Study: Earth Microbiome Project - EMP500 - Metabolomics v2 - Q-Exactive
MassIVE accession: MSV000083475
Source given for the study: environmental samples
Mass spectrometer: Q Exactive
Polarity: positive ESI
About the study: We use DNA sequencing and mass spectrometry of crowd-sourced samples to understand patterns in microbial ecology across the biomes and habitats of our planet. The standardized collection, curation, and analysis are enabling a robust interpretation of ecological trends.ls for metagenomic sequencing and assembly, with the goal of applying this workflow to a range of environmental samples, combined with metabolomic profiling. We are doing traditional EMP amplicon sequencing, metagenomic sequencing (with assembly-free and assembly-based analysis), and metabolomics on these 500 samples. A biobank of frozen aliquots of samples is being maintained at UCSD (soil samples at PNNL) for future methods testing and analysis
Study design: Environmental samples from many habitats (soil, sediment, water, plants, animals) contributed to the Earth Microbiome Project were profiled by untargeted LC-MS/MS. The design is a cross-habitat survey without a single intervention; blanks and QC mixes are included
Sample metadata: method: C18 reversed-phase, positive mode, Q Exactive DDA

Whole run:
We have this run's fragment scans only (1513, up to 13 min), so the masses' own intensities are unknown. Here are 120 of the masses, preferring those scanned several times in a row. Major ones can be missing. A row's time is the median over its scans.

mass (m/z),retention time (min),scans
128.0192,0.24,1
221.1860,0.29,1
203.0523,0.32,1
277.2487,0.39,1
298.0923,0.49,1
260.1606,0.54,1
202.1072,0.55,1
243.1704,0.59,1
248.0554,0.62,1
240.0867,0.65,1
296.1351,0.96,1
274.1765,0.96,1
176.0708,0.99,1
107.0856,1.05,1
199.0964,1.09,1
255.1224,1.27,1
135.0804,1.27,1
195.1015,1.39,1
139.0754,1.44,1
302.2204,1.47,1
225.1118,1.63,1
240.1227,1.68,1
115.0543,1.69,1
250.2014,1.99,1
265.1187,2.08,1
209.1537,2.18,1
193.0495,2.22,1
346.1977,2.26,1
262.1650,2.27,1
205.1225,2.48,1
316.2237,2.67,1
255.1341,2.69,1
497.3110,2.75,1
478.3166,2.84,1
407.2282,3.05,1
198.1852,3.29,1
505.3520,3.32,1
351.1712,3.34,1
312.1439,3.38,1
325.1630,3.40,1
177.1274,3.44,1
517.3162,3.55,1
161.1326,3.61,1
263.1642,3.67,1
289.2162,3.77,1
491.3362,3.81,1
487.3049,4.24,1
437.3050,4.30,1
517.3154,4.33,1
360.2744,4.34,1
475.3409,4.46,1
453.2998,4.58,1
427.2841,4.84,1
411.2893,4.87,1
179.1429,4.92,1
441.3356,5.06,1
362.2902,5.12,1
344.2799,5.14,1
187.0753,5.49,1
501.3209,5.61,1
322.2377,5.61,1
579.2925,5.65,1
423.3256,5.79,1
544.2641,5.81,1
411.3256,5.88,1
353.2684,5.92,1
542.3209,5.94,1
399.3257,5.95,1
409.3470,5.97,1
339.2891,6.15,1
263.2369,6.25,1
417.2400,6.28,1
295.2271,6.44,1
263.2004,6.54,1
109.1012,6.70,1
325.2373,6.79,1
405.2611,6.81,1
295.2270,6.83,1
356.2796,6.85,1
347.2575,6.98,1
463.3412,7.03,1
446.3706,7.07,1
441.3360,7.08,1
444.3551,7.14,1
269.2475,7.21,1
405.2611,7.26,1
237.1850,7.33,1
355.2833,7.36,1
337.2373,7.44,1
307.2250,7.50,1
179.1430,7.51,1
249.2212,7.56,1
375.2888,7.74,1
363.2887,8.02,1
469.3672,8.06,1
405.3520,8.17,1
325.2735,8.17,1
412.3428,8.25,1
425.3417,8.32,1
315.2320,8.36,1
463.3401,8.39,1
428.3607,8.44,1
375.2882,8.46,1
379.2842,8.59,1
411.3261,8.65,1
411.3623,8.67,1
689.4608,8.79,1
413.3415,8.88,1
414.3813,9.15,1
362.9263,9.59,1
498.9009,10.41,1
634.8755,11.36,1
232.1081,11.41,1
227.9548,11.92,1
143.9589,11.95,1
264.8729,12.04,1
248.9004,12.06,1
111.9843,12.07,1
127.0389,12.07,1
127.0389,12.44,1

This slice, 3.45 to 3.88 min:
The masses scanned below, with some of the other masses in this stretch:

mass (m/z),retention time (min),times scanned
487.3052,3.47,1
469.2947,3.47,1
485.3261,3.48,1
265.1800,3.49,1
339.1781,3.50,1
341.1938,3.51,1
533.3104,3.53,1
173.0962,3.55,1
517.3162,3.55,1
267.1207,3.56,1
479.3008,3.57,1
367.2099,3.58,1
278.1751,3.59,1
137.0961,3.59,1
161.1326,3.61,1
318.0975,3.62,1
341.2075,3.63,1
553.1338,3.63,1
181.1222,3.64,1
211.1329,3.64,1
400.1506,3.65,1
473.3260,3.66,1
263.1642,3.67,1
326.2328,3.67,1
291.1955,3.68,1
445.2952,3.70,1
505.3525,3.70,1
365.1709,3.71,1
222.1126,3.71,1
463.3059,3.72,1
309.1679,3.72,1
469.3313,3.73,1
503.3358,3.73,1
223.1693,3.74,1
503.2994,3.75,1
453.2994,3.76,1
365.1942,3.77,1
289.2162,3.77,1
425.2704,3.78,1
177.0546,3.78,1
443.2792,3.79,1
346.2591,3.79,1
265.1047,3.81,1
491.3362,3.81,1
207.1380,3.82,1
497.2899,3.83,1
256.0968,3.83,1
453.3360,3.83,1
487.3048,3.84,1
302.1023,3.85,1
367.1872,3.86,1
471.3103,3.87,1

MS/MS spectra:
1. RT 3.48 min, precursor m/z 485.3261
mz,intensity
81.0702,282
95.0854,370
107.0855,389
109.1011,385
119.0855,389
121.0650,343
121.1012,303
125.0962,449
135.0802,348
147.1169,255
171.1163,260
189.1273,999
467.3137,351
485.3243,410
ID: Small ions: 171.1163 C13H15+, 135.0802 C9H11O+, 125.0962 C8H13O+, 121.0650 C8H9O+, 119.0855 C9H11+, 109.1011 C8H13+, 107.0855 C8H11+, 95.0854 C7H11+, 81.0702 C6H9+.

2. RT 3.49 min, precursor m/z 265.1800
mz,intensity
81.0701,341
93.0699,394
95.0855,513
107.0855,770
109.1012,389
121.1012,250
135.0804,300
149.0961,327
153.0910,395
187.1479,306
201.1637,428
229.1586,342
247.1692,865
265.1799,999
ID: Composition C16H25O3+; not identified further. Confidence 1.00.
Peak formulas, by exact mass: 81.0701 C6H9+; 93.0699 C7H9+; 95.0855 C7H11+; 107.0855 C8H11+; 109.1012 C8H13+; 135.0804 C9H11O+; 149.0961 C10H13O+; 153.0910 C9H13O2+; 187.1479 C14H19+ loss of C2H6O3; 201.1637 C15H21+ loss of CH2O2 + H2O; 229.1586 C16H21O+ loss of 2 H2O; 247.1692 C16H23O2+ loss of H2O; 265.1799 precursor

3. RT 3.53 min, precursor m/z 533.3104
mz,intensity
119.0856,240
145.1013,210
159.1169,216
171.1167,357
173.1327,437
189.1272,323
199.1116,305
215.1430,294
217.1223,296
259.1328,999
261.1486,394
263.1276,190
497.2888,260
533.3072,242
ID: Composition C30H45O8+; not identified further. Confidence 1.00.
Peak formulas, by exact mass: 119.0856 C9H11+; 171.1167 C13H15+; 173.1327 C13H17+; 189.1272 C13H17O+; 199.1116 C14H15O+; 215.1430 C15H19O+; 217.1223 C14H17O2+; 259.1328 C16H19O3+; 261.1486 C16H21O3+; 263.1276 C15H19O4+; 497.2888 C30H41O6+ loss of 2 H2O; 533.3072 precursor

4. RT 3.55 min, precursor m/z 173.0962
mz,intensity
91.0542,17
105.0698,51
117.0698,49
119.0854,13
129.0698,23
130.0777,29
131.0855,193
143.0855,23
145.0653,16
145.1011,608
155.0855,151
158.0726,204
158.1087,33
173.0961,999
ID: Composition C12H13O+; not identified further. Confidence 0.99.
Peak formulas, by exact mass: 105.0698 C8H9+ loss of C4H4O; 117.0698 C9H9+ loss of C3H4O; 155.0855 C12H11+ loss of H2O; 158.0726 C11H10O+•; 173.0961 precursor

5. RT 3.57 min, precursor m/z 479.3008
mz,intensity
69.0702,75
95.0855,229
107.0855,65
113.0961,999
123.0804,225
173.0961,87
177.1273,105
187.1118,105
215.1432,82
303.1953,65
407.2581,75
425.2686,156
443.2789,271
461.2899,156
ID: Composition C27H43O7+; not identified further. Confidence 0.99. Class: Steroids and steroid derivatives.
Peak formulas, by exact mass: 69.0702 C5H9+; 95.0855 C7H11+; 107.0855 C8H11+; 113.0961 C7H13O+; 123.0804 C8H11O+; 173.0961 C12H13O+; 177.1273 C12H17O+; 187.1118 C13H15O+; 215.1432 C15H19O+; 303.1953 C19H27O3+; 407.2581 C27H35O3+; 425.2686 C27H37O4+ loss of 3 H2O; 443.2789 C27H39O5+ loss of 2 H2O; 461.2899 C27H41O6+ loss of H2O

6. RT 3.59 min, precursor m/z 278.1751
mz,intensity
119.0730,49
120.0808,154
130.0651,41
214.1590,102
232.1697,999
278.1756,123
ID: C16H24NO3+; most likely C16H23NO3 as [M+H]+. No structure assigned. Confidence 1.00. Class: Carboxylic acids and derivatives.
Possible structures for C16H23NO3 [M+H]+ (probability): CCCCCC(=O)CNC(Cc1ccccc1)C(=O)O (in silico): 18%; other: 82%
Peak formulas, by exact mass: 120.0808 C8H10N+; 130.0651 C9H8N+; 214.1590 C15H20N+ loss of CH2O2 + H2O; 232.1697 C15H22NO+ loss of CH2O2; 278.1756 precursor

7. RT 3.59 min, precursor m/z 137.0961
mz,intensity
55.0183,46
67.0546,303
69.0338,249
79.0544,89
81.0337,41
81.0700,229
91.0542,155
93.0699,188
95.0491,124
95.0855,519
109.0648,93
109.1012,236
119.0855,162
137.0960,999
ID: Composition C9H13O+; not identified further. Confidence 1.00.
Peak formulas, by exact mass: 55.0183 C3H3O+ loss of C6H10; 67.0546 C5H7+ loss of C4H6O; 69.0338 C4H5O+ loss of C5H8; 79.0544 C6H7+ loss of C3H6O; 81.0337 C5H5O+ loss of C4H8; 81.0700 C6H9+ loss of C3H4O; 91.0542 C7H7+ loss of C2H6O; 93.0699 C7H9+ loss of C2H4O; 95.0491 C6H7O+ loss of C3H6; 95.0855 C7H11+ loss of C2H2O; 109.0648 C7H9O+ loss of C2H4; 109.1012 C8H13+ loss of CO; 119.0855 C9H11+ loss of H2O; 137.0960 precursor

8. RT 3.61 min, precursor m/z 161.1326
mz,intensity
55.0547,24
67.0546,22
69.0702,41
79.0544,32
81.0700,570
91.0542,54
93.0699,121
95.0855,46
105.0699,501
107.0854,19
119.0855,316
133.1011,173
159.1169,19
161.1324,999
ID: Composition C12H17+; not identified further. Confidence 0.99.
Peak formulas, by exact mass: 55.0547 C4H7+; 69.0702 C5H9+ loss of C7H8; 79.0544 C6H7+ loss of C6H10; 81.0700 C6H9+ loss of C6H8; 91.0542 C7H7+ loss of C5H10; 93.0699 C7H9+ loss of C5H8; 95.0855 C7H11+ loss of C5H6; 105.0699 C8H9+ loss of C4H8; 119.0855 C9H11+ loss of C3H6

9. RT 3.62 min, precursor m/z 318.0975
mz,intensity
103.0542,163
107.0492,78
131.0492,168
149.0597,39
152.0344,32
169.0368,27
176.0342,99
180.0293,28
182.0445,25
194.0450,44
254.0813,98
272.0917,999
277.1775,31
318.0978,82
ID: C16H16NO6+; most likely C16H15NO6 as [M+H]+. No structure assigned. Confidence 1.00. Class: Carboxylic acids and derivatives.
Possible structures for C16H15NO6 [M+H]+ (probability): O=C(O)c1cc(O)c(O)c(NC(Cc2ccccc2)C(=O)O)c1 (in silico): 23%; other: 77%
Peak formulas, by exact mass: 103.0542 C8H7+; 107.0492 C7H7O+; 131.0492 C9H7O+; 176.0342 C9H6NO3+; 194.0450 C9H8NO4+; 254.0813 C15H12NO3+ loss of CH2O2 + H2O; 272.0917 C15H14NO4+ loss of CH2O2; 318.0978 precursor

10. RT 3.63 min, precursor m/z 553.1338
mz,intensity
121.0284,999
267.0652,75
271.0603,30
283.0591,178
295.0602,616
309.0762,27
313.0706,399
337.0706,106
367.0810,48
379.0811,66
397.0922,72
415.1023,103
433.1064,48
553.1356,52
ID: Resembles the [M+H]+ spectrum of Vitexin 2''-O-p-coumarate (O=C(C=Cc1ccc(O)cc1)OC1C(c2c(O)cc(O)c3c(=O)cc(-c4ccc(O)cc4)oc23)OC(CO)C(O)C1O, m/z 579.1497); the precursor differs by -C2H2. (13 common, 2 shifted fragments) Ion C28H25O12+, neutral C28H24O12. Reads as C2H2 fewer. The scaffold is a hypothesis.
Peak formulas, by exact mass: 121.0284 C7H5O2+; 267.0652 C16H11O4+; 271.0603 C15H11O5+; 295.0602 C17H11O5+; 309.0762 C18H13O5+; 313.0706 C17H13O6+; 337.0706 C19H13O6+; 367.0810 C20H15O7+; 379.0811 C21H15O7+; 397.0922 C21H17O8+; 415.1023 C21H19O9+; 553.1356 precursor

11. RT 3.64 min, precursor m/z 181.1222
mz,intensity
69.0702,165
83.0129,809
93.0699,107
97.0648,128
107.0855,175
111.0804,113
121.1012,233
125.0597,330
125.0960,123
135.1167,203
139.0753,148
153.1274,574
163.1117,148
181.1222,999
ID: Composition C11H17O2+; not identified further. Confidence 1.00.
Peak formulas, by exact mass: 69.0702 C5H9+; 83.0129 C4H3O2+ loss of C7H14; 93.0699 C7H9+ loss of C4H8O2; 97.0648 C6H9O+ loss of C5H8O; 107.0855 C8H11+ loss of C3H6O2; 111.0804 C7H11O+ loss of C4H6O; 125.0597 C7H9O2+ loss of C4H8; 125.0960 C8H13O+ loss of C3H4O; 139.0753 C8H11O2+ loss of C3H6; 153.1274 C10H17O+ loss of CO; 163.1117 C11H15O+ loss of H2O; 181.1222 precursor

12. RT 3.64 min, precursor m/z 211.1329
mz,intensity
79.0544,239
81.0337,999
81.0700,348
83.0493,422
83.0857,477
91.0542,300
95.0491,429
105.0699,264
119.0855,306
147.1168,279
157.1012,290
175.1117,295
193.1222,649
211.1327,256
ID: Composition C12H19O3+; not identified further. Confidence 1.00.
Possible structures for C12H18O3 [M+H]+ (probability): 2-furan-octanoic acid, O=C(O)CCCCCCCc1ccco1: 35%; other: 65%
Peak formulas, by exact mass: 79.0544 C6H7+; 81.0337 C5H5O+; 81.0700 C6H9+; 83.0493 C5H7O+; 83.0857 C6H11+; 91.0542 C7H7+; 95.0491 C6H7O+; 105.0699 C8H9+; 119.0855 C9H11+ loss of C3H8O3; 157.1012 C12H13+ loss of 3 H2O; 175.1117 C12H15O+ loss of 2 H2O; 193.1222 C12H17O2+ loss of H2O; 211.1327 precursor

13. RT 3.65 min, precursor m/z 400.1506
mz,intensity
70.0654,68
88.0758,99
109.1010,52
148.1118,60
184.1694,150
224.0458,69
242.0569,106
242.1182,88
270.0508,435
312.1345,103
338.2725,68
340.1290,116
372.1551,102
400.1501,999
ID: Losses from the precursor: CO to 372.1551, C2H4O2 to 340.1290. Ranked ion formulas (unconfirmed): C20H22N3O6+, score 0.83. Top candidate: [M+H]+ of C20H21N3O6. Assuming C20H22N3O6+: peaks explained: 372.1551 C19H22N3O5+, 340.1290 C18H18N3O4+, 312.1345 C17H18N3O3+, 270.0508 C13H8N3O4+, 242.1182 C15H16NO2+, 242.0569 C12H8N3O3+, 148.1118 C10H14N+, 109.1010 C8H13+, 88.0758 C4H10NO+, 70.0654 C4H8N+.

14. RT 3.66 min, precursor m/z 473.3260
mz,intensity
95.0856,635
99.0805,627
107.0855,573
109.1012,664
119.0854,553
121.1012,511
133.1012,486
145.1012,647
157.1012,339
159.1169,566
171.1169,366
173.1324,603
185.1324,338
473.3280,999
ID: Composition C29H45O5+; not identified further. Confidence 1.00.
Peak formulas, by exact mass: 95.0856 C7H11+; 99.0805 C6H11O+; 107.0855 C8H11+; 109.1012 C8H13+; 119.0854 C9H11+; 157.1012 C12H13+; 171.1169 C13H15+; 173.1324 C13H17+; 185.1324 C14H17+; 473.3280 precursor

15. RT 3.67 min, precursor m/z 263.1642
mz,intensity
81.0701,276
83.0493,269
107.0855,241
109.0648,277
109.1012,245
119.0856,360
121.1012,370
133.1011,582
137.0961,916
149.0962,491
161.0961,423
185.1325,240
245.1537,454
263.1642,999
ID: Composition C16H23O3+; not identified further. Confidence 1.00.
Peak formulas, by exact mass: 81.0701 C6H9+; 83.0493 C5H7O+; 107.0855 C8H11+; 109.0648 C7H9O+; 109.1012 C8H13+; 119.0856 C9H11+; 137.0961 C9H13O+; 149.0962 C10H13O+; 161.0961 C11H13O+; 185.1325 C14H17+ loss of C2H6O3; 245.1537 C16H21O2+ loss of H2O; 263.1642 precursor

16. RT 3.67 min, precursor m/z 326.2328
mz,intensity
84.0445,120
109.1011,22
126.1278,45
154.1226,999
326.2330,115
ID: Composition C18H32NO4+; not identified further. Confidence 1.00.
Peak formulas, by exact mass: 84.0445 C4H6NO+; 126.1278 C8H16N+; 154.1226 C9H16NO+; 326.2330 precursor

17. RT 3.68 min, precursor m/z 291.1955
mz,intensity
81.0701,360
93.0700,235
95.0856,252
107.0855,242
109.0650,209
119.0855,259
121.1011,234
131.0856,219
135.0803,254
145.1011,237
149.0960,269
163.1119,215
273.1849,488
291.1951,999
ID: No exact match. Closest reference: Isopetasol, CC(C)=C1CC2(C)C(=CC1=O)CCC(O)C2C ([M+H]+ 235.1693), shifted by +56.0262 (+C3H4O). 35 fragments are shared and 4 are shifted. That gives C18H26O3 ([M+H]+). Treat the relationship as a lead only.
Peak formulas, by exact mass: 81.0701 C6H9+; 93.0700 C7H9+; 95.0856 C7H11+; 107.0855 C8H11+; 109.0650 C7H9O+; 119.0855 C9H11+; 135.0803 C9H11O+; 149.0960 C10H13O+; 163.1119 C11H15O+; 273.1849 C18H25O2+ loss of H2O; 291.1951 precursor

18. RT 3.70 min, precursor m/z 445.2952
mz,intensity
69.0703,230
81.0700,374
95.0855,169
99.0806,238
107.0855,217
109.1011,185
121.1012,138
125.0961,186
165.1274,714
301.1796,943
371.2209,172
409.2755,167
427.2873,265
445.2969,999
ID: Composition C27H41O5+; not identified further. Confidence 1.00. Class: Steroids and steroid derivatives.
Peak formulas, by exact mass: 69.0703 C5H9+; 81.0700 C6H9+; 95.0855 C7H11+; 99.0806 C6H11O+; 107.0855 C8H11+; 109.1011 C8H13+; 125.0961 C8H13O+; 165.1274 C11H17O+; 301.1796 C19H25O3+; 371.2209 C23H31O4+ loss of C4H10O; 445.2969 precursor

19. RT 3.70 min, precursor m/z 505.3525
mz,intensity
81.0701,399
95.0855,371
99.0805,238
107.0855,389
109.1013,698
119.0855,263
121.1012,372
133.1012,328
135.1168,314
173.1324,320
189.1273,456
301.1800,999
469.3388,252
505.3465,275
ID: C30H49O6+; most likely C30H48O6 as [M+H]+. No structure assigned. Confidence 0.82.
Peak formulas, by exact mass: 81.0701 C6H9+; 95.0855 C7H11+; 99.0805 C6H11O+; 107.0855 C8H11+; 109.1013 C8H13+; 119.0855 C9H11+; 173.1324 C13H17+; 189.1273 C13H17O+; 301.1800 C19H25O3+; 505.3465 precursor

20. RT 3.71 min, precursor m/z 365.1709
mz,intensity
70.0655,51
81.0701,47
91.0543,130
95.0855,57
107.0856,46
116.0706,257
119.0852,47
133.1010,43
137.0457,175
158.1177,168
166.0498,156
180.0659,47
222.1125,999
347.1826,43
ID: Tentative composition C18H25N2O6+. Confidence 0.59. Class: Carboxylic acids and derivatives.
Possible structures for C18H24N2O6 [M+H]+ (probability): CC(NC(CCc1ccc(O)cc1)C(=O)O)C(=O)N1CCCC1C(=O)O: 9%; CCOC(=O)NC(Cc1ccc(OC)cc1)C(=O)N1CCCC1C(=O)O: 3%; other: 88%
Peak formulas, by exact mass: 70.0655 C4H8N+; 81.0701 C6H9+; 91.0543 C7H7+; 95.0855 C7H11+; 107.0856 C8H11+; 116.0706 C5H10NO2+; 119.0852 C9H11+; 158.1177 C8H16NO2+; 166.0498 C8H8NO3+; 180.0659 C9H10NO3+; 222.1125 C12H16NO3+

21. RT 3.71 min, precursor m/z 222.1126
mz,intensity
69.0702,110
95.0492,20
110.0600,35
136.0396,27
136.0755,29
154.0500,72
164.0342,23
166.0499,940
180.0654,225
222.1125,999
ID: Composition C12H16NO3+; not identified further. Confidence 1.00.
Peak formulas, by exact mass: 69.0702 C5H9+; 154.0500 C7H8NO3+ loss of C5H8; 166.0499 C8H8NO3+ loss of C4H8; 180.0654 C9H10NO3+ loss of C3H6; 222.1125 precursor

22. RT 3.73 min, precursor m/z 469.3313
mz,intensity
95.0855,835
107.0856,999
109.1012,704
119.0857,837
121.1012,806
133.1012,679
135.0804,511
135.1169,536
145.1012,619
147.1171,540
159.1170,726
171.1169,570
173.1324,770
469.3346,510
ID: [M+H]+ of C30H44O4; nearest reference CC1(C(=O)O)CCC2(C)CCC3(C)C(=C2C1)CC(=O)C1C2(C)CCC(=O)C(C)(C)C2CCC13C, or a close isomer.
Peak formulas, by exact mass: 95.0855 C7H11+; 107.0856 C8H11+; 109.1012 C8H13+; 119.0857 C9H11+; 135.0804 C9H11O+; 171.1169 C13H15+; 173.1324 C13H17+; 469.3346 precursor

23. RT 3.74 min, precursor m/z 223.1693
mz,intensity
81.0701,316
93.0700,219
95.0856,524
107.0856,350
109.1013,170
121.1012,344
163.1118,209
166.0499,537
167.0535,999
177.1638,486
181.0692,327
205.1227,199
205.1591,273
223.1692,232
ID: C14H23O2+; most likely C14H22O2 as [M+H]+. No structure assigned. Confidence 0.82.
Possible structures for C14H22O2 [M+H]+ (probability): 14-methyl-1-oxacyclotetradeca-3,5-dien-2-one, CC1CCCCCCCC=CC=CC(=O)O1: 9%; 2-methyl-4-non-8-enyl-2H-furan-5-one, C=CCCCCCCCC1=CC(C)OC1=O: 7%; other: 84%
Peak formulas, by exact mass: 81.0701 C6H9+; 93.0700 C7H9+; 95.0856 C7H11+; 107.0856 C8H11+; 109.1013 C8H13+; 163.1118 C11H15O+ loss of C3H8O; 177.1638 C13H21+ loss of CH2O2; 205.1591 C14H21O+ loss of H2O; 223.1692 precursor

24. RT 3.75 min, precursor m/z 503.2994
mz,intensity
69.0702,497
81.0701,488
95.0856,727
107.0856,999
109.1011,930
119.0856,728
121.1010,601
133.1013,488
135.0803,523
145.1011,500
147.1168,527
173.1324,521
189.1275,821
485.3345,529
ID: C27H44NaO7+; most likely C27H44O7 as [M+Na]+. No structure assigned. Confidence 0.71.
Peak formulas, by exact mass: 69.0702 C5H9+; 81.0701 C6H9+; 95.0856 C7H11+; 107.0856 C8H11+; 109.1011 C8H13+; 119.0856 C9H11+; 135.0803 C9H11O+; 173.1324 C13H17+; 189.1275 C13H17O+

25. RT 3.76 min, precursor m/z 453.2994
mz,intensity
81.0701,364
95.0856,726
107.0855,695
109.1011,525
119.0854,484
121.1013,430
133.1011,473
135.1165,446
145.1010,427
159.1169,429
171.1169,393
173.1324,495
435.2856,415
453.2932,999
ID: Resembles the [M+H]+ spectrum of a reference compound (CC1(C(=O)O)CCC2(C)CCC3(C)C(=C2C1)CC(=O)C1C2(C)CCC(=O)C(C)(C)C2CCC13C, m/z 469.3312); the precursor differs by -CH4. (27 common, 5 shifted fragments) That gives C29H40O4 ([M+H]+). Treat the relationship as a lead only.
Peak formulas, by exact mass: 81.0701 C6H9+; 95.0856 C7H11+; 107.0855 C8H11+; 109.1011 C8H13+; 119.0854 C9H11+; 171.1169 C13H15+; 173.1324 C13H17+

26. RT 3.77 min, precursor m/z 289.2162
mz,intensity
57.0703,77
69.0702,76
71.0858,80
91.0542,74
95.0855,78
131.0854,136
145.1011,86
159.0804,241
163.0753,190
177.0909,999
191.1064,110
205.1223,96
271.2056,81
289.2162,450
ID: Composition C19H29O2+; not identified further. Confidence 1.00.
Peak formulas, by exact mass: 57.0703 C4H9+; 69.0702 C5H9+; 71.0858 C5H11+; 91.0542 C7H7+; 95.0855 C7H11+; 159.0804 C11H11O+; 163.0753 C10H11O2+; 177.0909 C11H13O2+; 191.1064 C12H15O2+ loss of C7H14; 205.1223 C13H17O2+ loss of C6H12; 271.2056 C19H27O+ loss of H2O; 289.2162 precursor

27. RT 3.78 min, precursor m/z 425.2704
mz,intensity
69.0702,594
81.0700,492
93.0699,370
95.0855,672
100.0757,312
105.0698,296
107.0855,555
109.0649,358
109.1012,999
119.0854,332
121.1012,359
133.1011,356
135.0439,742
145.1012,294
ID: Small ions: 119.0854 C9H11+, 109.1012 C8H13+, 109.0649 C7H9O+, 107.0855 C8H11+, 105.0698 C8H9+, 100.0757 C5H10NO+, 95.0855 C7H11+, 93.0699 C7H9+, 81.0700 C6H9+, 69.0702 C5H9+.

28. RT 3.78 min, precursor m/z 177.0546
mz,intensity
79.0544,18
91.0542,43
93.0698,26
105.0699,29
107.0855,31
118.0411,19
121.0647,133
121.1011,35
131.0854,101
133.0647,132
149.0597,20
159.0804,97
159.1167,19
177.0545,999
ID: C10H9O3+; most likely C10H8O3 as [M+H]+. No structure assigned. Confidence 0.74.
Possible structures for C10H8O3 [M+H]+ (probability): herniarin, COc1ccc2ccc(=O)oc2c1: 6%; 6-methoxycoumarin, COc1ccc2oc(=O)ccc2c1: 5%; other: 89%
Peak formulas, by exact mass: 79.0544 C6H7+ loss of C4H2O3; 91.0542 C7H7+ loss of C3H2O3; 93.0698 C7H9+ loss of C3O3; 105.0699 C8H9+ loss of C2O3; 118.0411 C8H6O+•; 121.0647 C8H9O+ loss of C2O2; 133.0647 C9H9O+ loss of CO2; 149.0597 C9H9O2+ loss of CO; 177.0545 precursor

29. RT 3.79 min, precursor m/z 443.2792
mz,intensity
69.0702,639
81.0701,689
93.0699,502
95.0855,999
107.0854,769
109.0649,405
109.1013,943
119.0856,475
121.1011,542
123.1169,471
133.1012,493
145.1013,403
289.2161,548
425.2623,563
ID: Tentative composition C27H39O5+. This scan alone may not settle the call. Confidence 0.90.
Peak formulas, by exact mass: 69.0702 C5H9+; 81.0701 C6H9+; 93.0699 C7H9+; 95.0855 C7H11+; 107.0854 C8H11+; 109.0649 C7H9O+; 109.1013 C8H13+; 119.0856 C9H11+; 289.2161 C19H29O2+

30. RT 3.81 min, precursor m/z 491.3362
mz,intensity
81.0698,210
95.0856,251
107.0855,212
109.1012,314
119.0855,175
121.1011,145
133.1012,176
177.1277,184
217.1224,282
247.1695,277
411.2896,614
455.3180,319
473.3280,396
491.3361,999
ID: Composition C29H47O6+; not identified further. Confidence 0.99. Class: Steroids and steroid derivatives.
Peak formulas, by exact mass: 81.0698 C6H9+; 95.0856 C7H11+; 107.0855 C8H11+; 109.1012 C8H13+; 119.0855 C9H11+; 177.1277 C12H17O+; 217.1224 C14H17O2+; 247.1695 C16H23O2+; 411.2896 C27H39O3+; 491.3361 precursor

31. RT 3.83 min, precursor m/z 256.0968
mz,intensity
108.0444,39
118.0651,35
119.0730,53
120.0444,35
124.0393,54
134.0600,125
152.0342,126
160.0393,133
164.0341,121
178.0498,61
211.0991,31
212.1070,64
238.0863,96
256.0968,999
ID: Composition C15H14NO3+; not identified further. Confidence 1.00.
Peak formulas, by exact mass: 108.0444 C6H6NO+; 118.0651 C8H8N+; 119.0730 C8H9N+•; 120.0444 C7H6NO+; 124.0393 C6H6NO2+; 134.0600 C8H8NO+; 152.0342 C7H6NO3+; 160.0393 C9H6NO2+ loss of C6H8O; 164.0341 C8H6NO3+ loss of C7H8; 178.0498 C9H8NO3+ loss of C6H6; 211.0991 C14H13NO+•; 212.1070 C14H14NO+ loss of CO2; 238.0863 C15H12NO2+ loss of H2O; 256.0968 precursor

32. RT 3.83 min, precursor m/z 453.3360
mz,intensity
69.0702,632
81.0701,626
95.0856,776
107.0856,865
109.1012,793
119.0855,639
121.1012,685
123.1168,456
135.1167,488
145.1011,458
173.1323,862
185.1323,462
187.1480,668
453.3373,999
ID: Composition C30H45O3+; not identified further. Confidence 1.00.
Peak formulas, by exact mass: 69.0702 C5H9+; 81.0701 C6H9+; 95.0856 C7H11+; 107.0856 C8H11+; 109.1012 C8H13+; 119.0855 C9H11+; 173.1323 C13H17+; 185.1323 C14H17+; 187.1480 C14H19+; 453.3373 precursor

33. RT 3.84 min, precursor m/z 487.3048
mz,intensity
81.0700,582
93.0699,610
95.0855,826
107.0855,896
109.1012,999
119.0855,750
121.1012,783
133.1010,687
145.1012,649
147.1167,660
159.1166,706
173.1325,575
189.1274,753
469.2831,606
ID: Level 3: related to the [M+H]+ ion of Alisol C monoacetate, CC(=O)OC(CC(C)C1=C2CC(O)C3C4(C)CCC(=O)C(C)(C)C4CCC3(C)C2(C)CC1=O)C1OC1(C)C, with -C3H6 (-42.0470 Da). 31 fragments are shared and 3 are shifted. Ion C29H43O6+, neutral C29H42O6. The scaffold is a hypothesis.
Peak formulas, by exact mass: 81.0700 C6H9+; 93.0699 C7H9+; 95.0855 C7H11+; 107.0855 C8H11+; 109.1012 C8H13+; 119.0855 C9H11+; 173.1325 C13H17+

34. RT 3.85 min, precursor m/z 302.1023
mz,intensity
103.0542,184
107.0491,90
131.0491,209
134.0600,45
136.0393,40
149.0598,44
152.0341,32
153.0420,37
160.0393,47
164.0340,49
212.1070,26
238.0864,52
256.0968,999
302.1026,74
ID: C16H16NO5+; most likely C16H15NO5 as [M+H]+. No structure assigned. Confidence 0.99. Class: Carboxylic acids and derivatives.
Possible structures for C16H15NO5 [M+H]+ (probability): O=C(O)c1ccc(O)c(NC(Cc2ccccc2)C(=O)O)c1: 14%; other: 86%
Peak formulas, by exact mass: 103.0542 C8H7+; 107.0491 C7H7O+; 131.0491 C9H7O+; 134.0600 C8H8NO+; 136.0393 C7H6NO2+; 149.0598 C9H9O2+; 160.0393 C9H6NO2+; 164.0340 C8H6NO3+; 238.0864 C15H12NO2+ loss of CH2O2 + H2O; 256.0968 C15H14NO3+ loss of CH2O2; 302.1026 precursor

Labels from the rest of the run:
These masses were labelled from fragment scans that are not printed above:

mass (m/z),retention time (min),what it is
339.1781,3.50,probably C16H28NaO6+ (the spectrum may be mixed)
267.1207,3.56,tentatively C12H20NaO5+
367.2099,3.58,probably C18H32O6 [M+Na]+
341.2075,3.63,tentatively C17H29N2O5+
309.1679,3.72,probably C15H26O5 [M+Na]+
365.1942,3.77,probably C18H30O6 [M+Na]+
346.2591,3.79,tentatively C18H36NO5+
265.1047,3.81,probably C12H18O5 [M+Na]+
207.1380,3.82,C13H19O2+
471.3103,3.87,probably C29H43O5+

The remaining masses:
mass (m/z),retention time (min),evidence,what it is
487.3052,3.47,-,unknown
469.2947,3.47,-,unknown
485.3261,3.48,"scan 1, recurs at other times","unknown (perhaps background, or a peak's tail)"
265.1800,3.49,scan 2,C16H25O3+
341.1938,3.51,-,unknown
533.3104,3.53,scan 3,C30H45O8+
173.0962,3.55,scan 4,C12H13O+
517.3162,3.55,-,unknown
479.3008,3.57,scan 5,C27H43O7+
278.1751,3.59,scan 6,probably C16H23NO3 [M+H]+
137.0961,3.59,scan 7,C9H13O+
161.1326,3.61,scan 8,C12H17+
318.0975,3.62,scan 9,probably C16H15NO6 [M+H]+
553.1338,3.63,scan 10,probably C28H24O12 [M+H]+
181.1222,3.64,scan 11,C11H17O2+
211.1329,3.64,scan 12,C12H19O3+
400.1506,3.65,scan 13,unknown
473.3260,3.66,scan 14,C29H45O5+
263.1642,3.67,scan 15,C16H23O3+
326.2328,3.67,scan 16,C18H32NO4+
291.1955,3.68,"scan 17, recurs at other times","probably C18H26O3 [M+H]+ (perhaps background, or a peak's tail)"
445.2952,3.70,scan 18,C27H41O5+
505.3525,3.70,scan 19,probably C30H48O6 [M+H]+
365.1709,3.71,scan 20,tentatively C18H25N2O6+
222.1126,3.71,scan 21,C12H16NO3+
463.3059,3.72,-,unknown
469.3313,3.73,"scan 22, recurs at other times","tentatively CC1(C(=O)O)CCC2(C)CCC3(C)C(=C2C1)CC(=O)C1C2(C)CCC(=O)C(C)(C)C2CCC13C or an isomer, C30H44O4 [M+H]+ (perhaps background, or a peak's tail)"
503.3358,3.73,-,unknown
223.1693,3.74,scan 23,probably C14H22O2 [M+H]+
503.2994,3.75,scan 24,probably C27H44O7 [M+Na]+
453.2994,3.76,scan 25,probably C29H40O4 [M+H]+
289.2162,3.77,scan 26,C19H29O2+
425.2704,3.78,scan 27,unknown
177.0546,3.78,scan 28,probably C10H8O3 [M+H]+
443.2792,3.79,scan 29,tentatively C27H39O5+
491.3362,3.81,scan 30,C29H47O6+
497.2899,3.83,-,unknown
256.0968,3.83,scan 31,C15H14NO3+
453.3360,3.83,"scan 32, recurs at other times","C30H45O3+ (perhaps background, or a peak's tail)"
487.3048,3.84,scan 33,probably C29H42O6 [M+H]+
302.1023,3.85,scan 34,probably C16H15NO5 [M+H]+
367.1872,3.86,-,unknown